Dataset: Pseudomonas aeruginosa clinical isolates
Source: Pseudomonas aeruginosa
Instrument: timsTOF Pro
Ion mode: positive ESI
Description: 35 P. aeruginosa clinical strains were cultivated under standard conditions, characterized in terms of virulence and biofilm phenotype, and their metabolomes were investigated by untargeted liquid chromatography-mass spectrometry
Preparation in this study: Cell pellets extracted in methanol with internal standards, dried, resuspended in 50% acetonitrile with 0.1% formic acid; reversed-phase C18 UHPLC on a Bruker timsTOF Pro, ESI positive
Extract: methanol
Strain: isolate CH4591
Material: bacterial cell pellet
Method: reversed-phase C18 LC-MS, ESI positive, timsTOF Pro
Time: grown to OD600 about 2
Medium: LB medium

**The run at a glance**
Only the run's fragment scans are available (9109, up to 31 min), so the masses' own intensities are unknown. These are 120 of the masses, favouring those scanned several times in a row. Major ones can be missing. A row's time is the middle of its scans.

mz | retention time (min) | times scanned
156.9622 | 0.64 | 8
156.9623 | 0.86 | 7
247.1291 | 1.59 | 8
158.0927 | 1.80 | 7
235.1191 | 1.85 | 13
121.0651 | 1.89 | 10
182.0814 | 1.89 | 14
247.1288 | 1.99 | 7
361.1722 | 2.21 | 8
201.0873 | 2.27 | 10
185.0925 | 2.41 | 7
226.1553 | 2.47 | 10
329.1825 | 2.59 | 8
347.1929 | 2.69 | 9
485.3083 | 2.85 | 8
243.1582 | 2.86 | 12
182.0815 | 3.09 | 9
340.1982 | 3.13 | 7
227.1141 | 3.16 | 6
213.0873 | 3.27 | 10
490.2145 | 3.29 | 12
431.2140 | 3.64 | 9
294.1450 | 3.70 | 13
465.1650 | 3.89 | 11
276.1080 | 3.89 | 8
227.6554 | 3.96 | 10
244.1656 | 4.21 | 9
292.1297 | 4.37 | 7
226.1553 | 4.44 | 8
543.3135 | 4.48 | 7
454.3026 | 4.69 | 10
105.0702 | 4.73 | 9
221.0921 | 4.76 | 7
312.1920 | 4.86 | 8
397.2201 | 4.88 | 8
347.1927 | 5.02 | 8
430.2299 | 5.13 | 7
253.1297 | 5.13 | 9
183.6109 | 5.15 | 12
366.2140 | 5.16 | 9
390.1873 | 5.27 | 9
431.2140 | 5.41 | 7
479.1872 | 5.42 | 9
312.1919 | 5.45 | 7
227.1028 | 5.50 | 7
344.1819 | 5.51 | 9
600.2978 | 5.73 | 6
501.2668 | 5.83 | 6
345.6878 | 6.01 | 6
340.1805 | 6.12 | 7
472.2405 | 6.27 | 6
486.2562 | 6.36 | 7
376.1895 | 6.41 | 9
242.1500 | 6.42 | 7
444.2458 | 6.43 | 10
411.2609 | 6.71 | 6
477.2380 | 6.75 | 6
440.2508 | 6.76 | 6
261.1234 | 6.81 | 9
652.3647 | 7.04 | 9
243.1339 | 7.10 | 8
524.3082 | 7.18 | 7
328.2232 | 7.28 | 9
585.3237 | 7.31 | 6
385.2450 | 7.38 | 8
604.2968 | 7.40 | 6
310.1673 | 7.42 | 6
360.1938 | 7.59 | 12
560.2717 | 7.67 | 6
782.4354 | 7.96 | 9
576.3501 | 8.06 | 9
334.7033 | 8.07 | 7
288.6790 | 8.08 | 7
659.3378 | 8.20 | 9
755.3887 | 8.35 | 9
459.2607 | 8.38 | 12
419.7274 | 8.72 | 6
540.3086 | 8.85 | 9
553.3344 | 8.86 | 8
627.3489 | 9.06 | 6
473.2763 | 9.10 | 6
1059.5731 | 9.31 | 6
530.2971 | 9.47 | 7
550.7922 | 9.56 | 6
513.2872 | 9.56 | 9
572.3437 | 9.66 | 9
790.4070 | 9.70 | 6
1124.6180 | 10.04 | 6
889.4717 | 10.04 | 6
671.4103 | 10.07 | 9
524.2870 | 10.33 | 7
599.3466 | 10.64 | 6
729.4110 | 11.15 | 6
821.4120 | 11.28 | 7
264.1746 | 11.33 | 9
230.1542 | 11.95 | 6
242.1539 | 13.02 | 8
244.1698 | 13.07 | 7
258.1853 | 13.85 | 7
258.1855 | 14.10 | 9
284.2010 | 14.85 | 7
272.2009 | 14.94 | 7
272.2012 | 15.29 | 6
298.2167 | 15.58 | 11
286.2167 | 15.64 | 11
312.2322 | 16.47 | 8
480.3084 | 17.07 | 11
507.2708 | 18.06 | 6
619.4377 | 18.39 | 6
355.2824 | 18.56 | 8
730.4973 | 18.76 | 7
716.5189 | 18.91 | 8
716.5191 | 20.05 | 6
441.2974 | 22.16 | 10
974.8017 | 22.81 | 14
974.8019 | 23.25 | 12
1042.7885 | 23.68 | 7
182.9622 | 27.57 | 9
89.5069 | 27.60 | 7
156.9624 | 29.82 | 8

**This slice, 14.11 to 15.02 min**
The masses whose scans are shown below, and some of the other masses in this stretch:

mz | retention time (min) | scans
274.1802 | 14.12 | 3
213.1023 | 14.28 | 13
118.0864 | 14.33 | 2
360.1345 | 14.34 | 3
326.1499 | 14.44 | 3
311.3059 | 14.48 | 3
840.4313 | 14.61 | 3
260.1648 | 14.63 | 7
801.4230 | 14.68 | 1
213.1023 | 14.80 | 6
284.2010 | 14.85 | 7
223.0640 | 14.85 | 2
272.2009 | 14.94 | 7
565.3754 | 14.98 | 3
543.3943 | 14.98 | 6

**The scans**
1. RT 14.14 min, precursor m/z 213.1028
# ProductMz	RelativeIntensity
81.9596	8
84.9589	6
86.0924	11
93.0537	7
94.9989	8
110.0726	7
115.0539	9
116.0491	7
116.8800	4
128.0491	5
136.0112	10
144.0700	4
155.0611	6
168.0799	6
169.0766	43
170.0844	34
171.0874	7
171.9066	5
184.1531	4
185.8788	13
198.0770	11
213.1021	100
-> Likely formula C13H12N2O ([M+H]+, ion C13H13N2O+). Estimated probability 0.90.
Ranked candidates for C13H12N2O [M+H]+: Harmine, COc1ccc2c(c1)[nH]c1c(C)nccc12 0.39; 6-Methoxyharman, COc1ccc2[nH]c3c(C)nccc3c2c1 0.10; 7-methoxy-1-methyl-2H-pyrido[3,4-b]indole, COc1ccc2c3cc[nH]c(C)c-3nc2c1 0.04; not listed 0.47
Annotated peaks: 213.1021 precursor; 170.0844 C11H10N2+•; 169.0766 C11H9N2+ loss of C2H4O; 155.0611 C10H7N2+ loss of C3H6O; 128.0491 C9H6N+ loss of C4H7NO; 116.0491 C8H6N+ loss of C5H7NO; 115.0539 C9H7+ loss of C4H6N2O

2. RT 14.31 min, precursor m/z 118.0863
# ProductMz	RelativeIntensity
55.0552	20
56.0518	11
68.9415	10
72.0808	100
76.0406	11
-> Ion formula C5H12NO2+; adduct and structure open. Estimated probability 1.00. Class: Carboxylic acids and derivatives.
Annotated peaks: 72.0808 C4H10N+ loss of CH2O2; 55.0552 C4H7+ loss of CH5NO2

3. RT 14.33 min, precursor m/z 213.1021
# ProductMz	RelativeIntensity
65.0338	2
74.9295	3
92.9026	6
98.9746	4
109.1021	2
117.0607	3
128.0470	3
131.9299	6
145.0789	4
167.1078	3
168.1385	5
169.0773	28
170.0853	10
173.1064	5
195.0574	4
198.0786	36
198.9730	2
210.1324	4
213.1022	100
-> Likely formula C13H12N2O ([M+H]+, ion C13H13N2O+). Estimated probability 0.92.
Ranked candidates for C13H12N2O [M+H]+: Harmine, COc1ccc2c(c1)[nH]c1c(C)nccc12 0.32; 6-Methoxyharman, COc1ccc2[nH]c3c(C)nccc3c2c1 0.13; not listed 0.55
Annotated peaks: 213.1022 precursor; 198.0786 C12H10N2O+•; 169.0773 C11H9N2+ loss of C2H4O

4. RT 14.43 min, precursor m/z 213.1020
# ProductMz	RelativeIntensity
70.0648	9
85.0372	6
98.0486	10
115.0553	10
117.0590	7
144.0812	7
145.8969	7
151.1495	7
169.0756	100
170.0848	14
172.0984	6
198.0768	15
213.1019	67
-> Likely formula C13H12N2O ([M+H]+, ion C13H13N2O+). Estimated probability 0.95.
Ranked candidates for C13H12N2O [M+H]+: Harmine, COc1ccc2c(c1)[nH]c1c(C)nccc12 0.39; 6-Methoxyharman, COc1ccc2[nH]c3c(C)nccc3c2c1 0.13; 7-methoxy-1-methyl-5H-pyrido[4,3-b]indole, COc1ccc2c(c1)[nH]c1ccnc(C)c12 0.06; not listed 0.42
Annotated peaks: 213.1019 precursor; 170.0848 C11H10N2+•; 169.0756 C11H9N2+ loss of C2H4O; 144.0812 C10H10N+ loss of C3H3NO; 115.0553 C9H7+ loss of C4H6N2O; 70.0648 C4H8N+ loss of C9H5NO

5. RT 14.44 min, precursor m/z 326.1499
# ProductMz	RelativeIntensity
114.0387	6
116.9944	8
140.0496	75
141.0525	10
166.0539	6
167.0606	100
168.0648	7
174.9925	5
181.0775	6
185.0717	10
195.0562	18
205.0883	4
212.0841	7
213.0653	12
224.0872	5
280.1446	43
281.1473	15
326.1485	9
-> Likely formula C18H19N3O3 ([M+H]+, ion C18H20N3O3+). Estimated probability 0.98.
Ranked candidates for C18H19N3O3 [M+H]+: CC(C)CC(NC(=O)c1cc2c(cn1)[nH]c1ccccc12)C(=O)O 0.05; CCC(C)C(NC(=O)c1cc2c(cn1)[nH]c1ccccc12)C(=O)O 0.05; not listed 0.90
Annotated peaks: 326.1485 precursor; 280.1446 C17H18N3O+ loss of CH2O2; 213.0653 C12H9N2O2+ loss of C6H11NO; 195.0562 C12H7N2O+ loss of C6H13NO2; 185.0717 C11H9N2O+ loss of C7H11NO2; 167.0606 C11H7N2+ loss of C7H13NO3; 140.0496 C10H6N+ loss of C8H14N2O3

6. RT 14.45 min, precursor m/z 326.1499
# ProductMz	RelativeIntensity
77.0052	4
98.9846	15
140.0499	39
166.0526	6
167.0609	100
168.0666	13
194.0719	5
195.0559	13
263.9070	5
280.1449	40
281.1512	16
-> Likely formula C18H19N3O3 ([M+H]+, ion C18H20N3O3+). Estimated probability 0.98.
Ranked candidates for C18H19N3O3 [M+H]+: CC(C)CC(NC(=O)c1cc2c(cn1)[nH]c1ccccc12)C(=O)O 0.05; CCC(C)C(NC(=O)c1cc2c(cn1)[nH]c1ccccc12)C(=O)O 0.05; not listed 0.90
Annotated peaks: 280.1449 C17H18N3O+ loss of CH2O2; 195.0559 C12H7N2O+ loss of C6H13NO2; 194.0719 C12H8N3+ loss of C6H12O3; 167.0609 C11H7N2+ loss of C7H13NO3; 140.0499 C10H6N+ loss of C8H14N2O3

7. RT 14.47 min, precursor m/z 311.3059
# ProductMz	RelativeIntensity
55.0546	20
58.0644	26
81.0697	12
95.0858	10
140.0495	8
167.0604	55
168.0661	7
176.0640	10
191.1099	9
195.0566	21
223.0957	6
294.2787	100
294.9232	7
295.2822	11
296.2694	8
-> Ion formula C19H39N2O+; adduct and structure open. Estimated probability 1.00.
Annotated peaks: 294.2787 C19H36NO+ loss of NH3; 95.0858 C7H11+; 81.0697 C6H9+; 58.0644 C3H8N+; 55.0546 C4H7+

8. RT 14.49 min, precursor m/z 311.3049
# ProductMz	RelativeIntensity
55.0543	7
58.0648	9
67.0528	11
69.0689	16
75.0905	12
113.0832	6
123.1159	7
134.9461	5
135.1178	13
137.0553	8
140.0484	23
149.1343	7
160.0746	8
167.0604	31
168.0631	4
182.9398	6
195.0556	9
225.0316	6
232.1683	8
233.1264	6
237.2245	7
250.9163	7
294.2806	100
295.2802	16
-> Best ion formula, uncertain: C19H39N2O+. Estimated probability 0.60.
Annotated peaks: 294.2806 C19H36NO+ loss of NH3; 135.1178 C10H15+; 58.0648 C3H8N+; 55.0543 C4H7+

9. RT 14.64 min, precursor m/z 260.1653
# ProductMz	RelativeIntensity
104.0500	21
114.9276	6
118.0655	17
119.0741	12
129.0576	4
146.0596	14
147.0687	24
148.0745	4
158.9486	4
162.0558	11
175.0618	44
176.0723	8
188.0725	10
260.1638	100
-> Likely formula C16H21NO2 ([M+H]+, ion C16H22NO2+). Estimated probability 0.93. Class: Quinolines and derivatives.
Ranked candidates for C16H21NO2 [M+H]+: 2-heptyl-3-hydroxy-4(1H)-Quinolone, CCCCCCCc1nc2ccccc2c(O)c1O 0.17; not listed 0.83
Annotated peaks: 260.1638 precursor; 162.0558 C9H8NO2+ loss of C7H14; 147.0687 C9H9NO+•; 146.0596 C9H8NO+ loss of C7H14O; 119.0741 C8H9N+•; 118.0655 C8H8N+ loss of C8H14O2; 104.0500 C7H6N+ loss of C9H16O2

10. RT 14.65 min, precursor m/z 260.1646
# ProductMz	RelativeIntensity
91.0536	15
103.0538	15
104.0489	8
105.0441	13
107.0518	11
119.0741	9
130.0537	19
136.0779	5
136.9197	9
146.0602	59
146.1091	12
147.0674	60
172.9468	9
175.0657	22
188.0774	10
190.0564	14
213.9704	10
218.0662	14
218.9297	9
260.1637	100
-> [M+H]+ of C16H21NO2, probably 2-heptyl-3-hydroxy-4(1H)-Quinolone, CCCCCCCc1nc2ccccc2c(O)c1O. Estimated probability 0.77.
Ranked candidates for C16H21NO2 [M+H]+: 2-heptyl-3-hydroxy-4(1H)-Quinolone, CCCCCCCc1nc2ccccc2c(O)c1O 0.77; not listed 0.23
Annotated peaks: 260.1637 precursor; 147.0674 C9H9NO+•; 146.1091 C11H14+•; 146.0602 C9H8NO+ loss of C7H14O; 119.0741 C8H9N+•; 104.0489 C7H6N+ loss of C9H16O2; 103.0538 C8H7+ loss of C8H15NO2; 91.0536 C7H7+ loss of C9H15NO2

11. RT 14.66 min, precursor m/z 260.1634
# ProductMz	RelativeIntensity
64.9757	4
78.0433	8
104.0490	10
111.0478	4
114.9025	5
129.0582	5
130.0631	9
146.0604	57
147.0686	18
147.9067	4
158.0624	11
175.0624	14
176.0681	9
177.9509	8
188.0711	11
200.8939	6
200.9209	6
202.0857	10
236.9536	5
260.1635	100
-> Tentatively 2-heptyl-3-hydroxy-4(1H)-Quinolone, CCCCCCCc1nc2ccccc2c(O)c1O (C16H21NO2, [M+H]+). Estimated probability 0.66. Class: Quinolines and derivatives. A better scan would help confirm this.
Ranked candidates for C16H21NO2 [M+H]+: 2-heptyl-3-hydroxy-4(1H)-Quinolone, CCCCCCCc1nc2ccccc2c(O)c1O 0.66; not listed 0.34
Annotated peaks: 260.1635 precursor; 202.0857 C12H12NO2+ loss of C4H10; 188.0711 C11H10NO2+ loss of C5H12; 175.0624 C10H9NO2+•; 147.0686 C9H9NO+•; 146.0604 C9H8NO+ loss of C7H14O; 104.0490 C7H6N+ loss of C9H16O2

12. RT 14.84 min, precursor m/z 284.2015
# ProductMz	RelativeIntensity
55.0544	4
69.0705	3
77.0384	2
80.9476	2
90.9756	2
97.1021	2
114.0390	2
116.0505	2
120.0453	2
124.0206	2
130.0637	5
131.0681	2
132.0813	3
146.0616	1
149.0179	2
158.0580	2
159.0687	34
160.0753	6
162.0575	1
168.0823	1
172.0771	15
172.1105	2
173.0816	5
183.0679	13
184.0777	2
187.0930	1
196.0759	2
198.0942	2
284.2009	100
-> Likely formula C19H25NO ([M+H]+, ion C19H26NO+). Estimated probability 0.93. Class: Quinolines and derivatives.
Annotated peaks: 284.2009 precursor; 160.0753 C10H10NO+ loss of C9H16; 159.0687 C10H9NO+•; 132.0813 C9H10N+ loss of C10H16O; 120.0453 C7H6NO+ loss of C12H20; 116.0505 C8H6N+ loss of C11H20O; 97.1021 C7H13+ loss of C12H13NO; 77.0384 C6H5+; 69.0705 C5H9+; 55.0544 C4H7+

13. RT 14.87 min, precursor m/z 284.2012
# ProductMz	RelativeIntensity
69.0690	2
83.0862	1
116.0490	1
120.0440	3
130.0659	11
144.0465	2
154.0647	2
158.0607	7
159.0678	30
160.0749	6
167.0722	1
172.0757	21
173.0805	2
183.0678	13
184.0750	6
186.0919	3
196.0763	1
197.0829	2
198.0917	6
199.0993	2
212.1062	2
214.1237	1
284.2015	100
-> Likely formula C19H25NO ([M+H]+, ion C19H26NO+). Estimated probability 0.97. Class: Quinolines and derivatives.
Annotated peaks: 284.2015 precursor; 214.1237 C14H16NO+ loss of C5H10; 198.0917 C13H12NO+ loss of C6H14; 186.0919 C12H12NO+ loss of C7H14; 172.0757 C11H10NO+ loss of C8H16; 159.0678 C10H9NO+•; 158.0607 C10H8NO+ loss of C9H18; 154.0647 C11H8N+ loss of C8H18O; 130.0659 C9H8N+ loss of C10H18O; 120.0440 C7H6NO+ loss of C12H20; 116.0490 C8H6N+ loss of C11H20O; 83.0862 C6H11+

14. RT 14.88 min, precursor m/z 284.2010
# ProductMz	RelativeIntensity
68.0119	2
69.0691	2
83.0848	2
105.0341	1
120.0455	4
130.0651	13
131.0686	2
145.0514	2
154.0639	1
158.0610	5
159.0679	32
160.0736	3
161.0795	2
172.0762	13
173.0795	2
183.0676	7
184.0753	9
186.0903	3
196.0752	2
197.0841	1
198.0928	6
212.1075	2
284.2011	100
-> Likely formula C19H25NO ([M+H]+, ion C19H26NO+). Estimated probability 0.97. Class: Quinolines and derivatives.
Annotated peaks: 284.2011 precursor; 212.1075 C14H14NO+ loss of C5H12; 184.0753 C12H10NO+ loss of C7H16; 172.0762 C11H10NO+ loss of C8H16; 159.0679 C10H9NO+•; 158.0610 C10H8NO+ loss of C9H18; 130.0651 C9H8N+ loss of C10H18O; 120.0455 C7H6NO+ loss of C12H20; 105.0341 C7H5O+ loss of C12H21N; 83.0848 C6H11+; 69.0691 C5H9+

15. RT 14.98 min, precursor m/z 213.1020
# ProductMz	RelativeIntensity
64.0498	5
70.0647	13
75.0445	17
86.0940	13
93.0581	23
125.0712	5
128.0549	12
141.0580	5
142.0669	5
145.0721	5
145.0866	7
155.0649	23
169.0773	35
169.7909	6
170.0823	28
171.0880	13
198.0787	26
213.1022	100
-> Likely formula C13H12N2O ([M+H]+, ion C13H13N2O+).

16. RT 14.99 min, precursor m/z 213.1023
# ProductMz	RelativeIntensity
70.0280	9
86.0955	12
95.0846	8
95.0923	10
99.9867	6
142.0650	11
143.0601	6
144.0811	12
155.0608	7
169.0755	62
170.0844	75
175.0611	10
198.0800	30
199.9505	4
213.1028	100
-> [M+H]+ of C13H12N2O, probably Harmine, COc1ccc2c(c1)[nH]c1c(C)nccc12. Estimated probability 0.84. Class: Harmala alkaloids.
Ranked candidates for C13H12N2O [M+H]+: Harmine, COc1ccc2c(c1)[nH]c1c(C)nccc12 0.84; not listed 0.16
Annotated peaks: 213.1028 precursor; 198.0800 C12H10N2O+•; 170.0844 C11H10N2+•; 169.0755 C11H9N2+ loss of C2H4O; 155.0608 C10H7N2+ loss of C3H6O; 144.0811 C10H10N+ loss of C3H3NO; 143.0601 C9H7N2+ loss of C4H6O; 142.0650 C10H8N+ loss of C3H5NO; 70.0280 C3H4NO+ loss of C10H9N

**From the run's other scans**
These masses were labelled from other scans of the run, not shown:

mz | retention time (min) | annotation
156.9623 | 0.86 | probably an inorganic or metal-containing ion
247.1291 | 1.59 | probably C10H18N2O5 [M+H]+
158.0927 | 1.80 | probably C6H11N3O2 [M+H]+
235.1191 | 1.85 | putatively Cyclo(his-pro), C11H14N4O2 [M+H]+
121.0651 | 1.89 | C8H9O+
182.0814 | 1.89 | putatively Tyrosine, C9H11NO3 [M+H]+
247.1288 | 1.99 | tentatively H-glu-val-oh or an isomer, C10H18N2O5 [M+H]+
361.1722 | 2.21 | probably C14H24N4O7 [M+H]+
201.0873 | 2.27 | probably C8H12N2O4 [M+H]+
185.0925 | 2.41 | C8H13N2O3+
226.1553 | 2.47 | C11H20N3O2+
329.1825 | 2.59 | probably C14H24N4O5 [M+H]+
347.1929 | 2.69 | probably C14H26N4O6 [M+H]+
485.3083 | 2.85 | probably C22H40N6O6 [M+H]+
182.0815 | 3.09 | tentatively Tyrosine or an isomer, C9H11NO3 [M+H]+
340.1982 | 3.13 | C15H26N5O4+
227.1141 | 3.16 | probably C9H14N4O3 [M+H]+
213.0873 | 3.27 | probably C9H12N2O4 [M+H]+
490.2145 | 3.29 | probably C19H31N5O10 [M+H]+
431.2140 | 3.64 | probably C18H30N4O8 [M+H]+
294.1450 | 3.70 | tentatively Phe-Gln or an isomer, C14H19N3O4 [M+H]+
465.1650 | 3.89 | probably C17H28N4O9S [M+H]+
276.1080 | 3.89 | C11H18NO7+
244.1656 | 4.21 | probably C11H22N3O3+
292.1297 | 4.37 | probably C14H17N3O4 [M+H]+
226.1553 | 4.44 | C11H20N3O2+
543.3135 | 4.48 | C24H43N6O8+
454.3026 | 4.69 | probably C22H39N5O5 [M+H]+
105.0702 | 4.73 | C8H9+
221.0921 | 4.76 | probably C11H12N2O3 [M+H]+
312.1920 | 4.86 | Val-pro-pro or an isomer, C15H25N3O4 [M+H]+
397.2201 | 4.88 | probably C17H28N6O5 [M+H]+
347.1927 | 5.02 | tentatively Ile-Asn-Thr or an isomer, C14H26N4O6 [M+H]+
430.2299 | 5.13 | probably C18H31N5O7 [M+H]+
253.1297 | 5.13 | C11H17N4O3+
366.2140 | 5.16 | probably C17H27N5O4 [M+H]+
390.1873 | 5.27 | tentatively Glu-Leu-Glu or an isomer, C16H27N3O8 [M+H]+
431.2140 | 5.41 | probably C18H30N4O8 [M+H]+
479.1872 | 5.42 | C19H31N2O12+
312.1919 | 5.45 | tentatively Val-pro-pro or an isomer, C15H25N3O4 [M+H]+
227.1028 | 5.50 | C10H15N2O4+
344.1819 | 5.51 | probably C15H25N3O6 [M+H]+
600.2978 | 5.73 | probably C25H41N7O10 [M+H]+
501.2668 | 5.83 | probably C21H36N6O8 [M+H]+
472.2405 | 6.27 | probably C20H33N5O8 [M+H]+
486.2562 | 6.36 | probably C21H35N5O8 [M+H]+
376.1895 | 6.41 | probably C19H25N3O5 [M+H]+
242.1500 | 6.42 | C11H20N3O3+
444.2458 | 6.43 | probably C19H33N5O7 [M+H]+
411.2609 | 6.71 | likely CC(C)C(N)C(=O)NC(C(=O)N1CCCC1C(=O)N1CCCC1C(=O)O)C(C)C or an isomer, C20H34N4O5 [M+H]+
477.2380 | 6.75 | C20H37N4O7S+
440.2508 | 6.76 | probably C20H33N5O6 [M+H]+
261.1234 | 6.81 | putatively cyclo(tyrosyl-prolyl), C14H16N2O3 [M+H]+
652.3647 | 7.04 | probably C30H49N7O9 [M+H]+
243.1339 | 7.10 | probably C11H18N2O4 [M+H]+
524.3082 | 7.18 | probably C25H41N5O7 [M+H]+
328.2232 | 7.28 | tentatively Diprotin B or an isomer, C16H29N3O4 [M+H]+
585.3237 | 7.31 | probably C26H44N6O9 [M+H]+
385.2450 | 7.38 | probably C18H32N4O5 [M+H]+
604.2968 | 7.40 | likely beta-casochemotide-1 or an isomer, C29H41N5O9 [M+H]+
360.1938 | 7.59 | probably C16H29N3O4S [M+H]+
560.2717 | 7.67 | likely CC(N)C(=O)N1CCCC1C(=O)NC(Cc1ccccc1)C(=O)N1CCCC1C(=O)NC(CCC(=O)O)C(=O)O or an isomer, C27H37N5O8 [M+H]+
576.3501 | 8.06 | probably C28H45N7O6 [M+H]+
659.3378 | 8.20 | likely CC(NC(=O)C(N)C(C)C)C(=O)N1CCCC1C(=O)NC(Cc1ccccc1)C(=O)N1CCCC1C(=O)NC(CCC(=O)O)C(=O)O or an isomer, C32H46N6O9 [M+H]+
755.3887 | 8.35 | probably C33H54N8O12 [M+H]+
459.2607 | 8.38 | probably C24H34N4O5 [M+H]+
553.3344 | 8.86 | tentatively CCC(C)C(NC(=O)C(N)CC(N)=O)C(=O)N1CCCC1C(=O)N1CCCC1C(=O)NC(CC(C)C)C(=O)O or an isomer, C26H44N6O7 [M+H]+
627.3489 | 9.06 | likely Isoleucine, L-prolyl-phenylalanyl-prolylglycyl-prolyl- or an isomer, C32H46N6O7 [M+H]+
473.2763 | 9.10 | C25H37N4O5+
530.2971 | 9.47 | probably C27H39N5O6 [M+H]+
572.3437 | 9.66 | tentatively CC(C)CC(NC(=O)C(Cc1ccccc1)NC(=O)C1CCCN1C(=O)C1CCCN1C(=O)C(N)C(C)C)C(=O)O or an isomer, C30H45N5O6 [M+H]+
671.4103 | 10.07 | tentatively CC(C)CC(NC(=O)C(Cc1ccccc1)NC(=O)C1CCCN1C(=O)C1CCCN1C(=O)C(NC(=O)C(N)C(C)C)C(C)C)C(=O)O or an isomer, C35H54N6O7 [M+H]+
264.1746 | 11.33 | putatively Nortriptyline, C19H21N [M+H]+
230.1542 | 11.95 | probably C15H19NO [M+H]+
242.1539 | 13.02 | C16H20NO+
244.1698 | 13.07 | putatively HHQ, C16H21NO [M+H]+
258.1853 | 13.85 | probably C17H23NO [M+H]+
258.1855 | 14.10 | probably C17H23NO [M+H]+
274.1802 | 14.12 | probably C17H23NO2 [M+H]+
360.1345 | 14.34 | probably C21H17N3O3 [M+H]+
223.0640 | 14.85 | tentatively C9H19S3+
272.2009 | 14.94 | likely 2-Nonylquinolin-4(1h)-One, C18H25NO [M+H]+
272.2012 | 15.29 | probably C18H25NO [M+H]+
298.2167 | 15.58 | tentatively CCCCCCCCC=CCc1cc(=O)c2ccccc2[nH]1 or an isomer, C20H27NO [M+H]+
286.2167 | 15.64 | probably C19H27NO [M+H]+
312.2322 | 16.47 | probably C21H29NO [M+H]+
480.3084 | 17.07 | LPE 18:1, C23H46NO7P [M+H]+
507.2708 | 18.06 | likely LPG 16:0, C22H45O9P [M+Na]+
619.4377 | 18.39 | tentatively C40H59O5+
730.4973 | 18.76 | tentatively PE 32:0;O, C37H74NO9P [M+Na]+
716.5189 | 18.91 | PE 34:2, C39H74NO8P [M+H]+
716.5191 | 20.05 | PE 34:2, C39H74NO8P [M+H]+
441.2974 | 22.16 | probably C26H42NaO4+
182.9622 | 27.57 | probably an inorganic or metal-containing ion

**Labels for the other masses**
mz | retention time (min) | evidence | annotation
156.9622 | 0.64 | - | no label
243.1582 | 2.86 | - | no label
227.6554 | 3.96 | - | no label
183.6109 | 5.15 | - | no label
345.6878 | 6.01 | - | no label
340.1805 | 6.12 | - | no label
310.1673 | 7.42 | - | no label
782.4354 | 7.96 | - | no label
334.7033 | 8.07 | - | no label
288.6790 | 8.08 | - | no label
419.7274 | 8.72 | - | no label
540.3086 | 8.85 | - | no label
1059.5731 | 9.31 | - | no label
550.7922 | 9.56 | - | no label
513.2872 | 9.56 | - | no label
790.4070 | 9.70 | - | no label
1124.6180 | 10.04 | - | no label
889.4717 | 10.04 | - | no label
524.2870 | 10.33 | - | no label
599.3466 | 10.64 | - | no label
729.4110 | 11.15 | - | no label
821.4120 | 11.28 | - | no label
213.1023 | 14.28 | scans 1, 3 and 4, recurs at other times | probably C13H12N2O [M+H]+ (perhaps background, or a peak's tail)
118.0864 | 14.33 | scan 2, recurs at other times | C5H12NO2+ (perhaps background, or a peak's tail)
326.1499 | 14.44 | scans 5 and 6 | probably C18H19N3O3 [M+H]+
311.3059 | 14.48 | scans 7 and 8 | C19H39N2O+
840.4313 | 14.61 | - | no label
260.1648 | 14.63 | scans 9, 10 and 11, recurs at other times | likely 2-heptyl-3-hydroxy-4(1H)-Quinolone, C16H21NO2 [M+H]+ (perhaps background, or a peak's tail)
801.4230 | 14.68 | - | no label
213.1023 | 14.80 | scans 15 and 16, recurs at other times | likely Harmine, C13H12N2O [M+H]+ (perhaps background, or a peak's tail)
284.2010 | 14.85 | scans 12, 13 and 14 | probably C19H25NO [M+H]+
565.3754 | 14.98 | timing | probably [2M+Na]+ of the molecule that gives 272.2009 (likely 2-Nonylquinolin-4(1h)-One)
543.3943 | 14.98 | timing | probably [2M+H]+ of the molecule that gives 272.2009 (likely 2-Nonylquinolin-4(1h)-One)
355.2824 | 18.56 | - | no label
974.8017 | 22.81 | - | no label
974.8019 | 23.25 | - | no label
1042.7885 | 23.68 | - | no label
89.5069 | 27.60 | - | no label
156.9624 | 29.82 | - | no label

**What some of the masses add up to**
- At 14.94 min, 3 masses probably come from one molecule, likely 2-Nonylquinolin-4(1h)-One (C18H25NO): 272.2009 [M+H]+, 543.3943 [2M+H]+ and 565.3754 [2M+Na]+.